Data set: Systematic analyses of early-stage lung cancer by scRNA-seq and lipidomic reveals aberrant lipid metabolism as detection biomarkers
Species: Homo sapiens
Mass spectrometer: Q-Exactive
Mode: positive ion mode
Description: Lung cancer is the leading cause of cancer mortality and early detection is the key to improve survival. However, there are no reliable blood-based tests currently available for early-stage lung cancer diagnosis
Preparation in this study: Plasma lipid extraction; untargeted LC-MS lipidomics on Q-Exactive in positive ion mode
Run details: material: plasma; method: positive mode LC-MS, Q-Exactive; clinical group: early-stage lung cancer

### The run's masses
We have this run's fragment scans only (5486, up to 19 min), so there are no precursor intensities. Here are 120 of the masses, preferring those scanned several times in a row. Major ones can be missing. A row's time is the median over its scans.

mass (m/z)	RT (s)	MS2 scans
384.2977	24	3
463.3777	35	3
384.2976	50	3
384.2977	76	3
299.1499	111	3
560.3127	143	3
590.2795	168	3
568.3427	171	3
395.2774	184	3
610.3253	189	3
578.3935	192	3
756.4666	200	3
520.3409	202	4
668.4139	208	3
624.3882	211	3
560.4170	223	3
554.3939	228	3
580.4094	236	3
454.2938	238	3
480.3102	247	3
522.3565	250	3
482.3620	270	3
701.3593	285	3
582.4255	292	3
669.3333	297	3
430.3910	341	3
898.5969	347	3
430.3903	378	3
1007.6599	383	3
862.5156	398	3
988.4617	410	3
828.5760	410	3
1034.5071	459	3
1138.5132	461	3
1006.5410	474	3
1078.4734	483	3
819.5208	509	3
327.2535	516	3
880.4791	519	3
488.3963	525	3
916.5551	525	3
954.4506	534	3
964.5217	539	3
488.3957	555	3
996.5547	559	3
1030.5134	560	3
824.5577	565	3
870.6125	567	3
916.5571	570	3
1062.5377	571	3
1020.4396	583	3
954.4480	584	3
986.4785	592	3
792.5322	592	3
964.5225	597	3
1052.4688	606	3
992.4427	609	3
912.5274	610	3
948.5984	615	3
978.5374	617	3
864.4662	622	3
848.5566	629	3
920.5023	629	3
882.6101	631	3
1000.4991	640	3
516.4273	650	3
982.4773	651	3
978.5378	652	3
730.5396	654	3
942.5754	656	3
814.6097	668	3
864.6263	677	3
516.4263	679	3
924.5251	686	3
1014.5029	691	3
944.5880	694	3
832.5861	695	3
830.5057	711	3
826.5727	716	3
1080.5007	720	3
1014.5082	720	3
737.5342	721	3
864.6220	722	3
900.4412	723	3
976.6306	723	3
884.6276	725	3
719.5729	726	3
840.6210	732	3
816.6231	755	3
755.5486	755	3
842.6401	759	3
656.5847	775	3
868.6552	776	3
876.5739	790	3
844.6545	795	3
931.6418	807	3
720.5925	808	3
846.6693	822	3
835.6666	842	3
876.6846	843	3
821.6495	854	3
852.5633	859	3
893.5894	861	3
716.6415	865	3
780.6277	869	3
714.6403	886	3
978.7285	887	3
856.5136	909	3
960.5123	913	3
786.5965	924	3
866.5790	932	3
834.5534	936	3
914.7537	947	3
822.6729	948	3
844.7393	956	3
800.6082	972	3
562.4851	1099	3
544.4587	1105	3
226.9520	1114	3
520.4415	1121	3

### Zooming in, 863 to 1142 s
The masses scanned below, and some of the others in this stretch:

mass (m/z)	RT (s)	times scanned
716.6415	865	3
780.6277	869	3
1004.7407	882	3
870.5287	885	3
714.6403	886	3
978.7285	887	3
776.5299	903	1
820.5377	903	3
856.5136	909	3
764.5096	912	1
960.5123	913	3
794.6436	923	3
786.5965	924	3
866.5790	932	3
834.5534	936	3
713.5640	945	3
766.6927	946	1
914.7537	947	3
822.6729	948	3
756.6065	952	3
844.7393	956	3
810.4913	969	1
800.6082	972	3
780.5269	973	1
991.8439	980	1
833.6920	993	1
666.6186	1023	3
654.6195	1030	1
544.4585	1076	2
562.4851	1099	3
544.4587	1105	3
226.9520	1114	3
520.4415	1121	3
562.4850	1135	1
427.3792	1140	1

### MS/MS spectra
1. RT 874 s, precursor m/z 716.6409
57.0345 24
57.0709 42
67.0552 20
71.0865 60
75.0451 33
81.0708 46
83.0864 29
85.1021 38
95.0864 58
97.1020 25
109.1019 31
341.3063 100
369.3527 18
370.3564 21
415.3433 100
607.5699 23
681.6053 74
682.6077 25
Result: Composition C42H86NO7+; not identified further. Class: Glycerolipids.
Peak assignments:
- 57.0345 C3H5O+
- 57.0709 C4H9+
- 67.0552 C5H7+
- 71.0865 C5H11+
- 75.0451 C3H7O2+
- 81.0708 C6H9+
- 83.0864 C6H11+
- 85.1021 C6H13+
- 95.0864 C7H11+
- 97.1020 C7H13+
- 109.1019 C8H13+
- 341.3063 C21H41O3+
- 369.3527 C27H45+
- 415.3433 C24H47O5+
- 607.5699 C39H75O4+
- 681.6053 C42H81O6+ (H2O + NH3 lost)

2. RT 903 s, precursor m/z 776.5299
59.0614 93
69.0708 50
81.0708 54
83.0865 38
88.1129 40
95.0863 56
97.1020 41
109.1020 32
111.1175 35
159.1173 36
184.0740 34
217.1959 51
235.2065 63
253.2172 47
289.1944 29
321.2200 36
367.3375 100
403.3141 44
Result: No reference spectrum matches. No formula scored well. By mass alone: 111.1175 C8H15+, 109.1020 C8H13+, 97.1020 C7H13+, 95.0863 C7H11+, 88.1129 C5H14N+, 83.0865 C6H11+, 81.0708 C6H9+, 69.0708 C5H9+, 59.0614 C2H7N2+.

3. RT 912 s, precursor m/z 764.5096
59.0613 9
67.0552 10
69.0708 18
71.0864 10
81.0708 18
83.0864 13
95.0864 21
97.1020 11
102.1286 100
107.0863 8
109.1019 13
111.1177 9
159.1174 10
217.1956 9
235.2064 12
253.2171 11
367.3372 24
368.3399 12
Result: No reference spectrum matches. No formula scored well. By mass alone: 111.1177 C8H15+, 109.1019 C8H13+, 107.0863 C8H11+, 102.1286 C6H16N+, 97.1020 C7H13+, 95.0864 C7H11+, 83.0864 C6H11+, 81.0708 C6H9+, 71.0864 C5H11+, 69.0708 C5H9+, 67.0552 C5H7+, 59.0613 C2H7N2+.

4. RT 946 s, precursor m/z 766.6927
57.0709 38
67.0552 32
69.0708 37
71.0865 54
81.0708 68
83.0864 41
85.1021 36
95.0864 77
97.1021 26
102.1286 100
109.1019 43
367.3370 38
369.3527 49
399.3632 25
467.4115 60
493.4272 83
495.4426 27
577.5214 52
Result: Composition C47H92NO6+; not identified further. Class: Glycerolipids.
Peak assignments:
- 57.0709 C4H9+
- 67.0552 C5H7+
- 69.0708 C5H9+
- 71.0865 C5H11+
- 81.0708 C6H9+
- 83.0864 C6H11+
- 85.1021 C6H13+
- 95.0864 C7H11+
- 97.1021 C7H13+
- 109.1019 C8H13+
- 367.3370 C27H43+
- 369.3527 C27H45+
- 399.3632 C28H47O+
- 467.4115 C29H55O4+
- 493.4272 C31H57O4+
- 495.4426 C31H59O4+
- 577.5214 C37H69O4+

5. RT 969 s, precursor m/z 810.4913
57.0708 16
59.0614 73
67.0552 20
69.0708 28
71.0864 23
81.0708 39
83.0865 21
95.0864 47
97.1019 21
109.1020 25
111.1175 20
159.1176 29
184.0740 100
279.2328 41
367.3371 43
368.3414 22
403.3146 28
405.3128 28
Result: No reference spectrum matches. No formula scored well. By mass alone: 159.1176 C12H15+, 111.1175 C8H15+, 109.1020 C8H13+, 97.1019 C7H13+, 95.0864 C7H11+, 83.0865 C6H11+, 81.0708 C6H9+, 71.0864 C5H11+, 69.0708 C5H9+, 67.0552 C5H7+, 59.0614 C2H7N2+, 57.0708 C4H9+.

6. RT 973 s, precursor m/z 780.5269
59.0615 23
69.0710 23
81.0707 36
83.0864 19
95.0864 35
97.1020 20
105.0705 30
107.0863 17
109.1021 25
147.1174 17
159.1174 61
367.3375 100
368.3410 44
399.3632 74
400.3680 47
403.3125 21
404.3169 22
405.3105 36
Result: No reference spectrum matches. No formula scored well. By mass alone: 159.1174 C12H15+, 147.1174 C11H15+, 109.1021 C8H13+, 107.0863 C8H11+, 105.0705 C8H9+, 97.1020 C7H13+, 95.0864 C7H11+, 83.0864 C6H11+, 81.0707 C6H9+, 69.0710 C5H9+, 59.0615 C2H7N2+.

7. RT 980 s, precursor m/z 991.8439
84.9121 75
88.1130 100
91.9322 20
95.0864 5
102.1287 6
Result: Composition C63H111N2O6+; not identified further. This ion alone may not settle the call.
Peak assignments:
- 88.1130 C5H14N+
- 95.0864 C7H11+
- 102.1287 C6H16N+

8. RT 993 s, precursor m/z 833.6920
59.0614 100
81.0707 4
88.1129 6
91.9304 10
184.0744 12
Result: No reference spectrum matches. No formula scored well. By mass alone: 88.1129 C5H14N+, 59.0614 C2H7N2+.

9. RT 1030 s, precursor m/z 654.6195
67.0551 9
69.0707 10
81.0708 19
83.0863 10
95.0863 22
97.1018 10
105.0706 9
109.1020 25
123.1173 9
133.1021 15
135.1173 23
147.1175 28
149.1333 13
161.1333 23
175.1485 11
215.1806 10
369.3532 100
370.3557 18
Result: [M+NH4]+ of CE 17:1, C44H76O2 (rule-based lipid annotation).
Peak assignments:
- 67.0551 C5H7+
- 69.0707 C5H9+
- 81.0708 C6H9+
- 83.0863 C6H11+
- 95.0863 C7H11+
- 97.1018 C7H13+
- 105.0706 C8H9+
- 109.1020 C8H13+
- 123.1173 C9H15+
- 133.1021 C10H13+
- 135.1173 C10H15+
- 147.1175 C11H15+
- 149.1333 C11H17+
- 161.1333 C12H17+
- 175.1485 C13H19+
- 215.1806 C16H23+
- 369.3532 C27H45+

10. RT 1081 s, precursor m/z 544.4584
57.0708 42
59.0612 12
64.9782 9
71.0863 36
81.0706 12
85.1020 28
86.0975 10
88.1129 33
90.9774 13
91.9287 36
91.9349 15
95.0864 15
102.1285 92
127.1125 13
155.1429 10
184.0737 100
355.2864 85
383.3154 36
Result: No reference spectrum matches. No formula scored well. By mass alone: 102.1285 C6H16N+, 95.0864 C7H11+, 88.1129 C5H14N+, 86.0975 C5H12N+, 85.1020 C6H13+, 81.0706 C6H9+, 71.0863 C5H11+, 59.0612 C2H7N2+, 57.0708 C4H9+.

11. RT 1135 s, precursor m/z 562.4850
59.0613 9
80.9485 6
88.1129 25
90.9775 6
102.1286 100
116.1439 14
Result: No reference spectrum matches. Tentative formulas, best first: C35H64NO4+, score 0.66. By mass alone: 116.1439 C7H18N+, 102.1286 C6H16N+, 88.1129 C5H14N+.

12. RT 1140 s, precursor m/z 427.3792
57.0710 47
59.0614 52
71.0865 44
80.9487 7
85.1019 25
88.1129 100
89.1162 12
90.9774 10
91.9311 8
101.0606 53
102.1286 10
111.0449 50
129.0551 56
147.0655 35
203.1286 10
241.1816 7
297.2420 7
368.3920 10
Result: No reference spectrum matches. No formula scored well. By mass alone: 102.1286 C6H16N+, 88.1129 C5H14N+, 85.1019 C6H13+, 71.0865 C5H11+, 59.0614 C2H7N2+, 57.0710 C4H9+.

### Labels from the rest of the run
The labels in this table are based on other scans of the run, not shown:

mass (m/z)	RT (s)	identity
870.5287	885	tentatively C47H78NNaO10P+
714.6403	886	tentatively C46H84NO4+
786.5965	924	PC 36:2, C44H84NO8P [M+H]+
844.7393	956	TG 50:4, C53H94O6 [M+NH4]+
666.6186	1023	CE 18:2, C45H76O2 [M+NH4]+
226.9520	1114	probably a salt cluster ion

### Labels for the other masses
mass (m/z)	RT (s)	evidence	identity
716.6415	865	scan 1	C42H86NO7+
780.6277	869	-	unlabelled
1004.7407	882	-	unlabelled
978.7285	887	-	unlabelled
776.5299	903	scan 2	unlabelled
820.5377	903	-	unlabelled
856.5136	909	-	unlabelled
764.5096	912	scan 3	unlabelled
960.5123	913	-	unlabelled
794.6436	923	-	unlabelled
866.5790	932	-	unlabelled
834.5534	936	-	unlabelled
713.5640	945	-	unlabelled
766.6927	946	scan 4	C47H92NO6+
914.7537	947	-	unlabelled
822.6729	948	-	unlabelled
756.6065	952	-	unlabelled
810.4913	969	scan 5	unlabelled
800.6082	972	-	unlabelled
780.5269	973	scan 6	unlabelled
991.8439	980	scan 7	probably C63H111N2O6+
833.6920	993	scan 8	unlabelled
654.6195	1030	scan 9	CE 17:1, C44H76O2 [M+NH4]+
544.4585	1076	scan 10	unlabelled
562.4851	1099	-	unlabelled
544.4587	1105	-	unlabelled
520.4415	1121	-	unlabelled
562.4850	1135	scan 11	unlabelled
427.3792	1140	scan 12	unlabelled